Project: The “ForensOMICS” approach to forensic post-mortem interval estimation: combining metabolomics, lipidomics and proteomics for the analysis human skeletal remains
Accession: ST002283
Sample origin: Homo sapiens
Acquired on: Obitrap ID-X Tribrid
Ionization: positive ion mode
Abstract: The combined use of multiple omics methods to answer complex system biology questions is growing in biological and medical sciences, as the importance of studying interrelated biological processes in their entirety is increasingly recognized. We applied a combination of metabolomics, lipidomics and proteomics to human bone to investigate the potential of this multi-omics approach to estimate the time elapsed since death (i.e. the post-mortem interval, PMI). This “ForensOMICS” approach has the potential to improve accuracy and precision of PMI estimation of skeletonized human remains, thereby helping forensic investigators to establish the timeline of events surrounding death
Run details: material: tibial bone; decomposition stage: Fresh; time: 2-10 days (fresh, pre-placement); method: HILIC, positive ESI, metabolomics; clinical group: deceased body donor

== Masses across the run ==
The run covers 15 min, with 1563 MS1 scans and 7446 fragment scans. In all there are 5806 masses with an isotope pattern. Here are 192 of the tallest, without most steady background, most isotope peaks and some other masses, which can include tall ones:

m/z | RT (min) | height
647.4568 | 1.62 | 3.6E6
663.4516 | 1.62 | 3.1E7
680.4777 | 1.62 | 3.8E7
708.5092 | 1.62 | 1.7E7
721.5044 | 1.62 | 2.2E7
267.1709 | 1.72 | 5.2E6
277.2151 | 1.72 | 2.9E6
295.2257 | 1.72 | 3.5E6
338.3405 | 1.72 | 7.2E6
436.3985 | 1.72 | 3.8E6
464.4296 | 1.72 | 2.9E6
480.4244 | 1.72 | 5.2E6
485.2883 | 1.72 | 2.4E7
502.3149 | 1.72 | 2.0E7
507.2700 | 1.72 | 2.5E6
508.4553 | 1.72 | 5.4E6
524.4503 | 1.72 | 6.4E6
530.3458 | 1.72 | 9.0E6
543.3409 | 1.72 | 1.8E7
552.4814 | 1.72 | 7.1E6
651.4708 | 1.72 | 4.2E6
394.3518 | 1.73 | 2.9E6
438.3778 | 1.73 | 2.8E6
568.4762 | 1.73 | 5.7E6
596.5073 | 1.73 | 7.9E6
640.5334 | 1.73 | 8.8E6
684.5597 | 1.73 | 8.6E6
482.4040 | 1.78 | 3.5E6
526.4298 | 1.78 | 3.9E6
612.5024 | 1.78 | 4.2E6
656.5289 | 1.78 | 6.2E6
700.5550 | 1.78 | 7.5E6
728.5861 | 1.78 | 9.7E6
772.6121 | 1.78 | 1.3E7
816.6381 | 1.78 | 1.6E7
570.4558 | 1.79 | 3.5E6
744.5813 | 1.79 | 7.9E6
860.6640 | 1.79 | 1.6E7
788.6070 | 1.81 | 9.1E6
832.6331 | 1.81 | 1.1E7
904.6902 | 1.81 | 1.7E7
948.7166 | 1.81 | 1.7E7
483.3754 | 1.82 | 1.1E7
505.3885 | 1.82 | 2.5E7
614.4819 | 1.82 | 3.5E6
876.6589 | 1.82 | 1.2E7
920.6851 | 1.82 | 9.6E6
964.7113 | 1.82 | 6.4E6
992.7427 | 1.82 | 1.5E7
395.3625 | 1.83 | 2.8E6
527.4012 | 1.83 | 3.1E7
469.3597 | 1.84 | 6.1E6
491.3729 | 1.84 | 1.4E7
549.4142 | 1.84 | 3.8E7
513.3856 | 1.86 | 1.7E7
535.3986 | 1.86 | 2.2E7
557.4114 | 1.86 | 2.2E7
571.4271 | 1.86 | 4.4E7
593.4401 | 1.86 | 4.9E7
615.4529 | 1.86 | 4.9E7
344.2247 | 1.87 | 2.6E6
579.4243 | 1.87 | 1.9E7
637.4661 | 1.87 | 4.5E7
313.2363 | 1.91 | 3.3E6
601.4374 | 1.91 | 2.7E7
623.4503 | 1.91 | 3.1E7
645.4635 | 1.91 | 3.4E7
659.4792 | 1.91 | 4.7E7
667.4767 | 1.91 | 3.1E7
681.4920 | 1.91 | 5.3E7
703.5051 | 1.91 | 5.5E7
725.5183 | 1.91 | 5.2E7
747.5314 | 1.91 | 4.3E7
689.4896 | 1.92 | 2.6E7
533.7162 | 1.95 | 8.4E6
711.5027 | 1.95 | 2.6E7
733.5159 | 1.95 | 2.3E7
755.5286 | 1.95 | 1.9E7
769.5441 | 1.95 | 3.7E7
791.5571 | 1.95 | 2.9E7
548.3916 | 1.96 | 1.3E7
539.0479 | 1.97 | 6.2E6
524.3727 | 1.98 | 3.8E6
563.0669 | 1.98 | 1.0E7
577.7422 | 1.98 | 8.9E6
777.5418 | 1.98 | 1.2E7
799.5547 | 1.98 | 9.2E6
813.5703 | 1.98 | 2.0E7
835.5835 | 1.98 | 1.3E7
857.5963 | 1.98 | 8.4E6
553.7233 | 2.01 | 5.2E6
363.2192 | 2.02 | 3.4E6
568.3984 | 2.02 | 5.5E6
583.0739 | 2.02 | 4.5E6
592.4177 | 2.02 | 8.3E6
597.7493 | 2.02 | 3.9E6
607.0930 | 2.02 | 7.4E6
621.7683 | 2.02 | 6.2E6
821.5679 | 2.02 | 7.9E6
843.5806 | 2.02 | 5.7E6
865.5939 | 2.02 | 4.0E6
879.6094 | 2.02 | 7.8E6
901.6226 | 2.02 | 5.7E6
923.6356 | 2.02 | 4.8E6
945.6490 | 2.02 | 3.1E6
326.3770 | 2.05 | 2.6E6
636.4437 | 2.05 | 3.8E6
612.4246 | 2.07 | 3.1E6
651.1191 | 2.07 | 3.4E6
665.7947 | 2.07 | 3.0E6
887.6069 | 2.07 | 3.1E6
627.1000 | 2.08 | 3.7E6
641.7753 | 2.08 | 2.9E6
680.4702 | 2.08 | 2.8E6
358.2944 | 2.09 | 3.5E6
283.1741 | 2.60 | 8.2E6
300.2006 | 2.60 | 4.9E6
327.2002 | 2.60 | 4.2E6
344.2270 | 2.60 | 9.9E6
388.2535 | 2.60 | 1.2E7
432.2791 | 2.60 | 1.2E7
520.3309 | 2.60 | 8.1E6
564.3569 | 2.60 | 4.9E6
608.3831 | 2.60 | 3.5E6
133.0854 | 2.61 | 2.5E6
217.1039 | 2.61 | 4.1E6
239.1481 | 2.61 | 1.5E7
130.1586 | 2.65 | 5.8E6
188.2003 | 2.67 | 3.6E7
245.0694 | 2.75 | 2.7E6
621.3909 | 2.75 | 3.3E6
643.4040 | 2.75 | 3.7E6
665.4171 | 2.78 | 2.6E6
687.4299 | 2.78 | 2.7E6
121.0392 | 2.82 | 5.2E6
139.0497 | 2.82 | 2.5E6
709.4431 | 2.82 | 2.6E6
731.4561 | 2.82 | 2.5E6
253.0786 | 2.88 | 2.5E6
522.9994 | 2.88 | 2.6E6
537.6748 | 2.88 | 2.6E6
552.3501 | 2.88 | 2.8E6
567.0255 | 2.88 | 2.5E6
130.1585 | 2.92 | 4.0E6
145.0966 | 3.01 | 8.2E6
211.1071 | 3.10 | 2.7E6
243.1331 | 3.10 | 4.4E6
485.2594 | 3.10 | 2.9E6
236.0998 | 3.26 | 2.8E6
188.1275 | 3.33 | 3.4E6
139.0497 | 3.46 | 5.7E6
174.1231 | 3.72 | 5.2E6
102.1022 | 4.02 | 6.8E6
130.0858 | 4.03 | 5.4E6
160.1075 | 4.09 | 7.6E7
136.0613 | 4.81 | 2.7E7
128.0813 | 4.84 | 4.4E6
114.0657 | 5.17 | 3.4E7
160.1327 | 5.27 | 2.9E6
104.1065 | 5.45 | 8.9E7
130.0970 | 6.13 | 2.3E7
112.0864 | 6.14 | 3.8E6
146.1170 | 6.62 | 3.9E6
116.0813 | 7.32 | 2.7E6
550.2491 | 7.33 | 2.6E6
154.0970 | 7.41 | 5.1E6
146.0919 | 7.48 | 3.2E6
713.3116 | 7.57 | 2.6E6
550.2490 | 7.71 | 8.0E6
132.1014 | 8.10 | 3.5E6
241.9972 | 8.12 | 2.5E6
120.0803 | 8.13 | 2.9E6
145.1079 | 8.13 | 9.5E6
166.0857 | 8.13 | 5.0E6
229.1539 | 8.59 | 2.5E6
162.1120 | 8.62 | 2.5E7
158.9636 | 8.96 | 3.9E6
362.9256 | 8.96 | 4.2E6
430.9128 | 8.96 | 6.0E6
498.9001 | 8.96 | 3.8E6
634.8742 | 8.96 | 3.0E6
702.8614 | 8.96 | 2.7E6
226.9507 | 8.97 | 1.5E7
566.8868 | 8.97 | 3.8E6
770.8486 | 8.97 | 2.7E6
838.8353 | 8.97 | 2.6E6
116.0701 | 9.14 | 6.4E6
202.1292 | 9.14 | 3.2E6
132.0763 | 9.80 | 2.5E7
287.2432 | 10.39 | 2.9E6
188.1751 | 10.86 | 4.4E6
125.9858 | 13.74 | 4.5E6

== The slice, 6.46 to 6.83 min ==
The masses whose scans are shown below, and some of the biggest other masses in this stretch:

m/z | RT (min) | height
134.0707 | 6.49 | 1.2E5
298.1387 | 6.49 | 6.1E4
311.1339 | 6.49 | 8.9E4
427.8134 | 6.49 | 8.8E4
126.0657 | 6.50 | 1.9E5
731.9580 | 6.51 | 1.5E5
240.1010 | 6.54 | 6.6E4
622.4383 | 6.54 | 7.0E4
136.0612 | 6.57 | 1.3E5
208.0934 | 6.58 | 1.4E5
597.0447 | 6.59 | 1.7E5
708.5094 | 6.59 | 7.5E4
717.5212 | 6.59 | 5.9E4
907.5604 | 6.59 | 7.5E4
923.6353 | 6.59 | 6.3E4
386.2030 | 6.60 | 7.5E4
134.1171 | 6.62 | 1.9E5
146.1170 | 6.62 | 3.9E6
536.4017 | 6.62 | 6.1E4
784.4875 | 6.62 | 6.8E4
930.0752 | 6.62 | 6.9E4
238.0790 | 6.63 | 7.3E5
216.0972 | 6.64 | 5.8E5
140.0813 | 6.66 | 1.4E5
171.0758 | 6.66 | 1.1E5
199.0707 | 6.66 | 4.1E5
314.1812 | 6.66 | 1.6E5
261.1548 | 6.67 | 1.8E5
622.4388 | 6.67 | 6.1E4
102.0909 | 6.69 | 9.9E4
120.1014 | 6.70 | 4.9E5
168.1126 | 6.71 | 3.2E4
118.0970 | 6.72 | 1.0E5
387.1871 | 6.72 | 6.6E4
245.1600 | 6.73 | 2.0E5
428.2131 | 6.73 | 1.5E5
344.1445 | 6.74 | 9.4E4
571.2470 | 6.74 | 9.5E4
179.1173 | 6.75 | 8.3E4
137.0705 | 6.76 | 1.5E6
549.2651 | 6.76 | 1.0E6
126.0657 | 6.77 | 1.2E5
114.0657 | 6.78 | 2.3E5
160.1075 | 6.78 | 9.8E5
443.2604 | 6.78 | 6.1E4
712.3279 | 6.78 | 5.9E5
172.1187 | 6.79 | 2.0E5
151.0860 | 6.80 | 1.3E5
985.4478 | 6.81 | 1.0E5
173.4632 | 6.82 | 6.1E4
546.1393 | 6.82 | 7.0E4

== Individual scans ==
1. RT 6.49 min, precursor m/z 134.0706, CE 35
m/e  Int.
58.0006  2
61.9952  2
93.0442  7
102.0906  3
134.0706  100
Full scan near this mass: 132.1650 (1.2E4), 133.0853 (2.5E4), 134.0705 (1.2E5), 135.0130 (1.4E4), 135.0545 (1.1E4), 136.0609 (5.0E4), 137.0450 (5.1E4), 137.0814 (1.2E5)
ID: The ion is C7H8N3+.

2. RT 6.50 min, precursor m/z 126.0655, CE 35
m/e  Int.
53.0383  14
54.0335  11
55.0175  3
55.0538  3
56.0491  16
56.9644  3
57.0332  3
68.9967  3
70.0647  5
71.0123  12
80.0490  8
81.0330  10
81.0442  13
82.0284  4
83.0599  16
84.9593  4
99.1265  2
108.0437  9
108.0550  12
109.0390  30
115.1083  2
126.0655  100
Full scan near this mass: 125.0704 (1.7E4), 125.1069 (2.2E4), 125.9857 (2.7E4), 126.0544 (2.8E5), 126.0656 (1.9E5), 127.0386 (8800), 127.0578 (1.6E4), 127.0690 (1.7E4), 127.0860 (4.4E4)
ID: Ion C5H8N3O+, likely [M+H]+ of C5H7N3O; structure open. Likely class: Diazines.
Peak assignments: 126.0655: C5H8N3O+ precursor; 109.0390: C5H5N2O+ loss of NH3; 108.0550: C5H6N3+ loss of H2O; 83.0599: C4H7N2+ loss of HNCO; 82.0284: C4H4NO+ loss of CH4N2; 81.0442: C4H5N2+ loss of CH3NO; 70.0647: C4H8N+ loss of CN2O; 57.0332: C3H5O+ loss of C2H3N3; 56.0491: C3H6N+ loss of C2H2N2O; 55.0538: C4H7+ loss of CHN3O; 55.0175: C3H3O+ loss of C2H5N3; 54.0335: C3H4N+ loss of C2H4N2O; 53.0383: C4H5+ loss of CH3N3O
Candidates for C5H7N3O [M+H]+, with the chance of each: 3-Methylcytosine, Cn1c(N)ccnc1=O 0.25; something else 0.75

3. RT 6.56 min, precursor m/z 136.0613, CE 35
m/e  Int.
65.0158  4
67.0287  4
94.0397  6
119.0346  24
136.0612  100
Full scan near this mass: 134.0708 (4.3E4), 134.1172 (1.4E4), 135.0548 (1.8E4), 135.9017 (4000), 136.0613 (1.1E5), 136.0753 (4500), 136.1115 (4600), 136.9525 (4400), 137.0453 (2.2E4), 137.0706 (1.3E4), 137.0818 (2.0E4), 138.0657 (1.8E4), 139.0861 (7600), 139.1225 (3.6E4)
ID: The ion is C5H6N5+.
Peak assignments: 136.0612: C5H6N5+ precursor; 119.0346: C5H3N4+ loss of NH3; 94.0397: C4H4N3+ loss of CH2N2; 67.0287: C3H3N2+ loss of C2H3N3

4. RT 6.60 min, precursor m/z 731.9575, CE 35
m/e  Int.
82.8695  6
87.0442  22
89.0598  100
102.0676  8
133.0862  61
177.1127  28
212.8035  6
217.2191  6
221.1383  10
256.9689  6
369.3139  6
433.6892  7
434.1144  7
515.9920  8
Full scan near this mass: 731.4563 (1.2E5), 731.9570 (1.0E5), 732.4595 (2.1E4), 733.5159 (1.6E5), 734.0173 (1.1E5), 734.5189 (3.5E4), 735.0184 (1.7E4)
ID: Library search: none. Formula: undetermined. The spectrum may be mixed.

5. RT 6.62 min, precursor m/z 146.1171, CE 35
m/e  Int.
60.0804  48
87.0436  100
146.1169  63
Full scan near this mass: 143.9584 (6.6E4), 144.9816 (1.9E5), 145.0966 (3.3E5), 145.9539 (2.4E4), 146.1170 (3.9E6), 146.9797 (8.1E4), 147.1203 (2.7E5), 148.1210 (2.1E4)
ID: [M]+ of C7H16NO2; best candidate, uncertain: Deoxycarnitine, C[N+](C)(C)CCCC(=O)O.
Peak assignments: 146.1169: C7H16NO2+ precursor; 87.0436: C4H7O2+ loss of C3H9N; 60.0804: C3H10N+ loss of C4H6O2
Candidates for C7H16NO2 [M]+, with the chance of each: Deoxycarnitine, C[N+](C)(C)CCCC(=O)O 0.67; Acetylcholine, CC(=O)OCC[N+](C)(C)C 0.16; something else 0.17

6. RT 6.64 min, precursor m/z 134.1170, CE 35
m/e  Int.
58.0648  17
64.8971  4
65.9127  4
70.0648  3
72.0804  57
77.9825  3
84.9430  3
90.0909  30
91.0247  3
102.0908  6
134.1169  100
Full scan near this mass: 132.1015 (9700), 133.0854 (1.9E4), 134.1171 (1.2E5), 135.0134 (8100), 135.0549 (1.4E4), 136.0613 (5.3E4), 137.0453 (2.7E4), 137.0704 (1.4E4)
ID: The ion is C6H16NO2+.
Peak assignments: 134.1169: C6H16NO2+ precursor; 102.0908: C5H12NO+ loss of CH4O; 90.0909: C4H12NO+ loss of C2H4O; 72.0804: C4H10N+ loss of C2H6O2; 70.0648: C4H8N+; 58.0648: C3H8N+ loss of C3H8O2
Candidates, with the chance of each: bis(2-hydroxyethyl)-dimethylazanium, C[N+](C)(CCO)CCO as [M]+ 0.46; Ethyl diethanolamine, CCN(CCO)CCO as [M+H]+ 0.03; something else 0.51

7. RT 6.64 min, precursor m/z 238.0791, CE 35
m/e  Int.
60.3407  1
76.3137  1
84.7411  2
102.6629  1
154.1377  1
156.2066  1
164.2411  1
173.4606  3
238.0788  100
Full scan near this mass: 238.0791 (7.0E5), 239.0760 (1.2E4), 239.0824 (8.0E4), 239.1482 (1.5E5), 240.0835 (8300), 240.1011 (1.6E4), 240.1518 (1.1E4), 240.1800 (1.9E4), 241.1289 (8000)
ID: The ion is C8H13N3NaO4+. Another ion of the same compound would help confirm this.

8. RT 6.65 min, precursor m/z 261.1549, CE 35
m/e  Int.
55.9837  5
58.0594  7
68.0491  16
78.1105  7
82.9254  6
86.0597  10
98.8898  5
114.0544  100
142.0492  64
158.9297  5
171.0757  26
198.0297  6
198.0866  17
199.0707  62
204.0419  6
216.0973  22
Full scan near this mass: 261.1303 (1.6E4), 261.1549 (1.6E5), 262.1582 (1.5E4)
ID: Best ion formula, uncertain: C10H21N4O4+. Likely class: Carboxylic acids and derivatives.
Peak assignments: 216.0973: C8H14N3O4+ loss of C2H7N; 198.0866: C8H12N3O3+; 171.0757: C7H11N2O3+ loss of C3H10N2O; 142.0492: C6H8NO3+ loss of C4H13N3O; 114.0544: C5H8NO2+ loss of C5H13N3O2; 86.0597: C4H8NO+ loss of C6H13N3O3; 68.0491: C4H6N+ loss of C6H15N3O4

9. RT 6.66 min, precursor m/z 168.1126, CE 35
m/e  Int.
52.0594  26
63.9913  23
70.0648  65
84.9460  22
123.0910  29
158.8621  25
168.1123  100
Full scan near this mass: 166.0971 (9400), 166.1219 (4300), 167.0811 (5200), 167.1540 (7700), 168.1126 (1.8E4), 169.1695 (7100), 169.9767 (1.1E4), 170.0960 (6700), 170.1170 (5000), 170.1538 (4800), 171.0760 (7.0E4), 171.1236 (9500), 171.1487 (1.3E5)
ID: Best ion formula, uncertain: C8H14N3O+.

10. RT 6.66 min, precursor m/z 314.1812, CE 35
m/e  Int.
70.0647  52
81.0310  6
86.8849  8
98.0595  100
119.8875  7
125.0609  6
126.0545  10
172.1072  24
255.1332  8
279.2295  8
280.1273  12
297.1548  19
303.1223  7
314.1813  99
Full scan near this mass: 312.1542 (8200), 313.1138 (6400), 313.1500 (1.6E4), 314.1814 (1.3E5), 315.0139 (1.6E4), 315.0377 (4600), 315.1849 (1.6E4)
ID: Ion C13H24N5O4+, likely [M+H]+ of C13H23N5O4; structure open. Likely class: Carboxylic acids and derivatives.
Peak assignments: 314.1813: C13H24N5O4+ precursor; 297.1548: C13H21N4O4+ loss of NH3; 255.1332: C12H19N2O4+ loss of CH5N3; 172.1072: C7H14N3O2+ loss of C6H10N2O2; 126.0545: C6H8NO2+ loss of C7H16N4O2; 98.0595: C5H8NO+; 70.0647: C4H8N+
Candidates for C13H23N5O4 [M+H]+, with the chance of each: COC(=O)C(CCCN=C(N)N)NC(=O)C1CCCN1C=O (in silico) 0.15; something else 0.85

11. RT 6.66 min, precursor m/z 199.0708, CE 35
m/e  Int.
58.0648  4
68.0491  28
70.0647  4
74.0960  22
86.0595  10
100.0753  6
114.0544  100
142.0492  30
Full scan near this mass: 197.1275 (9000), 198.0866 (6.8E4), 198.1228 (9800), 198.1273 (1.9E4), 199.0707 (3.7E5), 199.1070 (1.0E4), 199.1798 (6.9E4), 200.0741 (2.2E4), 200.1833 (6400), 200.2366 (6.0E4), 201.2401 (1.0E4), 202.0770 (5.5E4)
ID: The ion is C8H11N2O4+.
Peak assignments: 142.0492: C6H8NO3+ loss of C2H3NO; 114.0544: C5H8NO2+ loss of C3H3NO2; 100.0753: C5H10NO+ loss of C3HNO3; 86.0595: C4H8NO+ loss of C4H3NO3; 68.0491: C4H6N+ loss of C4H5NO4; 58.0648: C3H8N+ loss of C5H3NO4

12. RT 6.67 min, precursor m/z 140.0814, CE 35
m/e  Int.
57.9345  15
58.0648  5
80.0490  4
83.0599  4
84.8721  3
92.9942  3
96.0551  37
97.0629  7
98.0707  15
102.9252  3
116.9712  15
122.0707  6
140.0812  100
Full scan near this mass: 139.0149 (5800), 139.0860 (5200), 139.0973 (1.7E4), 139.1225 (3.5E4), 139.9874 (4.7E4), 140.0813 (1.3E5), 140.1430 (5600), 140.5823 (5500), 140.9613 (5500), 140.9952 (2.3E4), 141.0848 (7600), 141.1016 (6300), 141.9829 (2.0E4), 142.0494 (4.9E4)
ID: Ion C6H10N3O+, likely [M+H]+ of C6H9N3O; structure open.
Peak assignments: 140.0812: C6H10N3O+ precursor; 122.0707: C6H8N3+ loss of H2O; 98.0707: C4H8N3+ loss of C2H2O; 96.0551: C4H6N3+ loss of C2H4O; 83.0599: C4H7N2+ loss of C2H3NO; 80.0490: C5H6N+ loss of CH4N2O; 58.0648: C3H8N+ loss of C3H2N2O
Candidates for C6H9N3O [M+H]+, with the chance of each: 1-(2-amino-1H-imidazol-5-yl)propan-2-one, CC(=O)Cc1cnc(N)[nH]1 0.21; something else 0.79

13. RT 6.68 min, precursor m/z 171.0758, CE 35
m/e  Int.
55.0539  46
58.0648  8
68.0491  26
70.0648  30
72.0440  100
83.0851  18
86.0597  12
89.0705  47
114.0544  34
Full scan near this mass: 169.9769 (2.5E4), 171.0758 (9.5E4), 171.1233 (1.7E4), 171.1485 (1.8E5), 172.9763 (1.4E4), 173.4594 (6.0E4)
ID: The ion is C7H11N2O3+.
Peak assignments: 114.0544: C5H8NO2+ loss of C2H3NO; 89.0705: C3H9N2O+ loss of C4H2O2; 86.0597: C4H8NO+ loss of C3H3NO2; 83.0851: C6H11+ loss of CN2O3; 72.0440: C3H6NO+ loss of C4H5NO2; 70.0648: C4H8N+ loss of C3H3NO3; 68.0491: C4H6N+ loss of C3H5NO3; 58.0648: C3H8N+ loss of C4H3NO3; 55.0539: C4H7+ loss of C3H4N2O3

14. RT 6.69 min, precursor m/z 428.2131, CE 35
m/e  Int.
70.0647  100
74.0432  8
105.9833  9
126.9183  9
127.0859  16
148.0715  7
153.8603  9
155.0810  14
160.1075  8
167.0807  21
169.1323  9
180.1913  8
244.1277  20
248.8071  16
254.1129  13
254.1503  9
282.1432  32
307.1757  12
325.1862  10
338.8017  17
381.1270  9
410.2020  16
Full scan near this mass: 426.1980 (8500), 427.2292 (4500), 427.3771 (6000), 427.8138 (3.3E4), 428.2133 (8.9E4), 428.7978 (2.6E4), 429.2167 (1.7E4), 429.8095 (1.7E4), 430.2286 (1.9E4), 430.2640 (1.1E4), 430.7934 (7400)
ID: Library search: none. Formula: undetermined. Mass differences fit H2O to 410.2020.

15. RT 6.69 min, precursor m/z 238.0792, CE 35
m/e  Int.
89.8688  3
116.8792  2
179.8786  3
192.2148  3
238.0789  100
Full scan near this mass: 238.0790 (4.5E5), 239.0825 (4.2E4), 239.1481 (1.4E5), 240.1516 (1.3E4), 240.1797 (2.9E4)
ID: The ion is C8H13N3NaO4+. Another ion of the same compound would help confirm this.

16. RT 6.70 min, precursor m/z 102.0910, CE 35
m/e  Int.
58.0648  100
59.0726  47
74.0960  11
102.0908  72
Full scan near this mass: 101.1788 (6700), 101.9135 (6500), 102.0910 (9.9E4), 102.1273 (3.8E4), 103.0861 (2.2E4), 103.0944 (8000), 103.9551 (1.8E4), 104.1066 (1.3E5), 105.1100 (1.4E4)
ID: The ion is C5H12NO+.
Peak assignments: 102.0908: C5H12NO+ precursor; 74.0960: C4H12N+ loss of CO; 58.0648: C3H8N+ loss of C2H4O

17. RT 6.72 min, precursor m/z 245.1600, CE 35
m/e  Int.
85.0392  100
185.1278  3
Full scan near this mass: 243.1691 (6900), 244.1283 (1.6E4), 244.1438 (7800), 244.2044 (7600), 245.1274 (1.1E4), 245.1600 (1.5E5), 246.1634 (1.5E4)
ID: Best ion formula, uncertain: C10H21N4O3+.
Peak assignments: 85.0392: C3H5N2O+ loss of C7H16N2O2

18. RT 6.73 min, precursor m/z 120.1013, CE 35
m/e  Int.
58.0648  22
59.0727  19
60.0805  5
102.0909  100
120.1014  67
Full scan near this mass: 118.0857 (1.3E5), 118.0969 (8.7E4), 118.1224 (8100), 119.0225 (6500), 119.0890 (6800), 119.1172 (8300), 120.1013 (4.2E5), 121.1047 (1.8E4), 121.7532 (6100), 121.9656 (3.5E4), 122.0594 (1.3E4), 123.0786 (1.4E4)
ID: The ion is C5H14NO2+.
Peak assignments: 120.1014: C5H14NO2+ precursor; 102.0909: C5H12NO+ loss of H2O; 60.0805: C3H10N+ loss of C2H4O2; 58.0648: C3H8N+ loss of C2H6O2
Candidates for C5H13NO2 [M+H]+, with the chance of each: 1-hydroxy-2-(trimethylazaniumyl)ethanolate, C[N+](C)(C)CC([O-])O 0.47; something else 0.53

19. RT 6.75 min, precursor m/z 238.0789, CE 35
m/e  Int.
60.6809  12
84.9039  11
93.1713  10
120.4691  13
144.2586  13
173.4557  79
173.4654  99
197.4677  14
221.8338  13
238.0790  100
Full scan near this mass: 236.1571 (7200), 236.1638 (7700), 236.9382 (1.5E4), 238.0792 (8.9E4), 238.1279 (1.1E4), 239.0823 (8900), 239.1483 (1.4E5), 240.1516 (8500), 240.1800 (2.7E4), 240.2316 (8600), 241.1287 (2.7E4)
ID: The ion is C8H13N3NaO4+. Another ion of the same compound would help confirm this. Some main peaks are unassigned, so the spectrum may be mixed.

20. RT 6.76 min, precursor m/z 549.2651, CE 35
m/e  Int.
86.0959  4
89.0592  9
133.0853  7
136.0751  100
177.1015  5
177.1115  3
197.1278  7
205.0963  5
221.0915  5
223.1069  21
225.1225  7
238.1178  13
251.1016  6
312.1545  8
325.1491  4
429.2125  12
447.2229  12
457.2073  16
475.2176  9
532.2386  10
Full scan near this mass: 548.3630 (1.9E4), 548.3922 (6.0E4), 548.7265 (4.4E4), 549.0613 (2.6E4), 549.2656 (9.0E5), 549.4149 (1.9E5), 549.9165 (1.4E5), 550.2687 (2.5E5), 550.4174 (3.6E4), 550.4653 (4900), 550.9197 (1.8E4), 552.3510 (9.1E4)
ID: Ion C25H37N6O8+, likely [M+H]+ of C25H36N6O8; structure open.
Peak assignments: 532.2386: C25H34N5O8+ loss of NH3; 457.2073: C23H29N4O6+ loss of C2H8N2O2; 312.1545: C14H22N3O5+; 251.1016: C12H15N2O4+; 238.1178: C11H16N3O3+; 225.1225: C11H17N2O3+; 223.1069: C11H15N2O3+; 221.0915: C11H13N2O3+; 205.0963: C11H13N2O2+; 197.1278: C10H17N2O2+; 177.1015: C10H13N2O+; 136.0751: C8H10NO+; 133.0853: C6H13O3+; 89.0592: C4H9O2+; 86.0959: C5H12N+

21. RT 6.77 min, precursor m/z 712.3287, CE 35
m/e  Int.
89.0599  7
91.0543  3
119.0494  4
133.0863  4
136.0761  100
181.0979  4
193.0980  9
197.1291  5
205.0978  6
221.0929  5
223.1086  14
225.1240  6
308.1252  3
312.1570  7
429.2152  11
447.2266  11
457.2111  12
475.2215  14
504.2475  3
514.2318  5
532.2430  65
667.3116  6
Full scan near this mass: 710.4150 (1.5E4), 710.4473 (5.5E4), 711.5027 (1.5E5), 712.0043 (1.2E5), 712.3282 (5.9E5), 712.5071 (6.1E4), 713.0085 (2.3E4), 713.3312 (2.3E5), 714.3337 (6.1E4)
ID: Ion C34H46N7O10+, likely [M+H]+ of C34H45N7O10; structure open.
Peak assignments: 514.2318: C30H32N3O5+ loss of C4H14N4O5; 475.2215: C28H31N2O5+; 457.2111: C28H29N2O4+; 447.2266: C27H31N2O4+; 429.2152: C27H29N2O3+; 312.1570: C19H22NO3+; 223.1086: C14H13N3+•
Candidates for C34H45N7O10 [M+H]+, with the chance of each: CC(C)CC(NC(=O)C1CCC(=O)N1)C(=O)NC(CO)C(=O)NC(Cc1ccc(O)cc1)C(=O)NCC(=O)NC(Cc1ccc(O)cc1)C(N)=O (in silico) 0.11; CCC(C)C(NC(=O)C1CCC(=O)N1)C(=O)NC(CO)C(=O)NC(Cc1ccc(O)cc1)C(=O)NCC(=O)NC(Cc1ccc(O)cc1)C(N)=O (in silico) 0.03; something else 0.86

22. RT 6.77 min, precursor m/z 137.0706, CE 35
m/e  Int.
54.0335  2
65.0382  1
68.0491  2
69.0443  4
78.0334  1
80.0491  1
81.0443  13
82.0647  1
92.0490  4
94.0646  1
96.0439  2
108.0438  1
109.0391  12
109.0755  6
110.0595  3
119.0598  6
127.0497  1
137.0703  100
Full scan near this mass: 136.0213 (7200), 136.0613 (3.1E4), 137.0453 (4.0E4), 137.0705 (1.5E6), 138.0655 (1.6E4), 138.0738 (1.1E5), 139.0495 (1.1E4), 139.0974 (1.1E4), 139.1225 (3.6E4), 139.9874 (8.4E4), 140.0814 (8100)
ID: The ion is C7H9N2O+.
Peak assignments: 137.0703: C7H9N2O+ precursor; 119.0598: C7H7N2+ loss of H2O; 110.0595: C6H8NO+ loss of HCN; 109.0755: C6H9N2+ loss of CO; 109.0391: C5H5N2O+ loss of C2H4; 108.0438: C6H6NO+ loss of CH3N; 96.0439: C5H6NO+ loss of C2H3N; 94.0646: C6H8N+ loss of HNCO; 92.0490: C6H6N+ loss of CH3NO; 82.0647: C5H8N+ loss of C2HNO; 81.0443: C4H5N2+ loss of C3H4O; 80.0491: C5H6N+ loss of C2H3NO; 78.0334: C5H4N+ loss of C2H5NO; 69.0443: C3H5N2+ loss of C4H4O; 68.0491: C4H6N+ loss of C3H3NO; 65.0382: C5H5+ loss of C2H4N2O; 54.0335: C3H4N+ loss of C4H5NO

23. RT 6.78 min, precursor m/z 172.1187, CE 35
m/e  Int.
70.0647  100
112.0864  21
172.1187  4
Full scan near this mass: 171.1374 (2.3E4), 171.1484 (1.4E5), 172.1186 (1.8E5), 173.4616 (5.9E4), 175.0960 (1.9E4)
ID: Ion C6H14N5O+, likely [M+H]+ of C6H13N5O; structure open.
Peak assignments: 172.1187: C6H14N5O+ precursor; 112.0864: C5H10N3+ loss of CH4N2O; 70.0647: C4H8N+ loss of C2H6N4O

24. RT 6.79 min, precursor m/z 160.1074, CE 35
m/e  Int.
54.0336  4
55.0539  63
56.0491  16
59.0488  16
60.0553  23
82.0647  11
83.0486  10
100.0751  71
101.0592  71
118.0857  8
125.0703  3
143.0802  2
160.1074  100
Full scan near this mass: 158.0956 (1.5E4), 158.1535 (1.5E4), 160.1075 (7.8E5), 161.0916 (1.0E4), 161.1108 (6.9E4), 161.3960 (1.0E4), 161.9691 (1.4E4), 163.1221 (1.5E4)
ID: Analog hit: 4-guanidinobutanoic acid | NC(N)=NCCCC(=O)O | [M+H]+ | delta +14.0157 | +CH2. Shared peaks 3, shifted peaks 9. So [M+H]+ of C6H13N3O2. The link is tentative.
Peak assignments: 160.1074: C6H14N3O2+ precursor; 143.0802: C6H11N2O2+ loss of NH3; 125.0703: C6H9N2O+ loss of H2O + NH3; 118.0857: C5H12NO2+ loss of CH2N2; 101.0592: C5H9O2+ loss of CH5N3; 100.0751: C5H10NO+ loss of CH4N2O; 83.0486: C5H7O+ loss of CH7N3O; 82.0647: C5H8N+ loss of CH6N2O2; 59.0488: C3H7O+ loss of C3H7N3O; 56.0491: C3H6N+ loss of C3H8N2O2; 55.0539: C4H7+ loss of C2H7N3O2

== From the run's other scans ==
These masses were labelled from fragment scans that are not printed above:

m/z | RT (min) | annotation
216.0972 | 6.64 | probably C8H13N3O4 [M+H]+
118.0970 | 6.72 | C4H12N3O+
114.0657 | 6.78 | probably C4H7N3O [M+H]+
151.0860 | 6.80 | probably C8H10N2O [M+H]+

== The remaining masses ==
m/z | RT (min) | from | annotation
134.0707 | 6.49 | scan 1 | probably C7H8N3+
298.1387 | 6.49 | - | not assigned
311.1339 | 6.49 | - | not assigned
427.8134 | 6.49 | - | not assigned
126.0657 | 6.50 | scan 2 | probably C5H7N3O [M+H]+
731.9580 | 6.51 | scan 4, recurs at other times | not assigned (perhaps background, or a peak's tail)
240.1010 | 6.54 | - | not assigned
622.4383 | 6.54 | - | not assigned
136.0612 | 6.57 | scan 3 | C5H6N5+
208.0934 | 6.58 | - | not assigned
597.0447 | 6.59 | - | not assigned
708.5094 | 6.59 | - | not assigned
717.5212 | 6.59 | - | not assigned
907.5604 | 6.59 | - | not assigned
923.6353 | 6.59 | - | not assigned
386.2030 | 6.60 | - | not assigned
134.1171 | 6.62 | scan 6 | C6H16NO2+
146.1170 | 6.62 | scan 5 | tentatively Deoxycarnitine, C7H16NO2 [M]+
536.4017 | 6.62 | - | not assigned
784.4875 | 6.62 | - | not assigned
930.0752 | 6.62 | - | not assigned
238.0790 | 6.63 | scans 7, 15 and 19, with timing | probably [M+Na]+ of the molecule that gives 216.0972 (C8H13N3O4)
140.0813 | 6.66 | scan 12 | probably C6H9N3O [M+H]+
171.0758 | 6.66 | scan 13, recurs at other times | C7H11N2O3+ (perhaps background, or a peak's tail)
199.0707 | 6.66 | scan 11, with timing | probably [M+H-NH3]+ of the molecule that gives 216.0972 (C8H13N3O4)
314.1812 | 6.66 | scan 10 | probably C13H23N5O4 [M+H]+
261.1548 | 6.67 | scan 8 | tentatively C10H21N4O4+
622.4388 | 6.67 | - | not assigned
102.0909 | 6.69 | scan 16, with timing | C5H12NO+, probably an in-source fragment of the molecule that gives 120.1014 (C5H14NO2+)
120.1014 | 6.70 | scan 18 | C5H14NO2+
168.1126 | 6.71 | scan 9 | tentatively C8H14N3O+
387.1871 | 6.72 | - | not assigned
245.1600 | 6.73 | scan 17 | tentatively C10H21N4O3+
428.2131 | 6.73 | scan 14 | not assigned
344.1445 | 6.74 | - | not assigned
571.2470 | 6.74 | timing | probably [M+Na]+ of the molecule that gives 549.2651 (C25H36N6O8)
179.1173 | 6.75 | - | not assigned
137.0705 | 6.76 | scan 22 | C7H9N2O+
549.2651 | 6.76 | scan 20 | probably C25H36N6O8 [M+H]+
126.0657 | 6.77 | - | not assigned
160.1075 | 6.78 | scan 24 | probably C6H13N3O2 [M+H]+
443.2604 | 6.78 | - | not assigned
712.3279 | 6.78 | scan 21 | probably C34H45N7O10 [M+H]+
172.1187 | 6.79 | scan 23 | probably C6H13N5O [M+H]+
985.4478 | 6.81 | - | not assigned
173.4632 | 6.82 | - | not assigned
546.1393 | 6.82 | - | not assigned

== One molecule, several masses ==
- At 6.64 min, 3 masses probably come from one molecule, C8H13N3O4: 216.0972 [M+H]+, 238.0790 [M+Na]+ and 199.0707 [M+H-NH3]+.
- At 6.76 min, 2 masses probably come from one molecule, C25H36N6O8: 549.2651 [M+H]+ and 571.2470 [M+Na]+.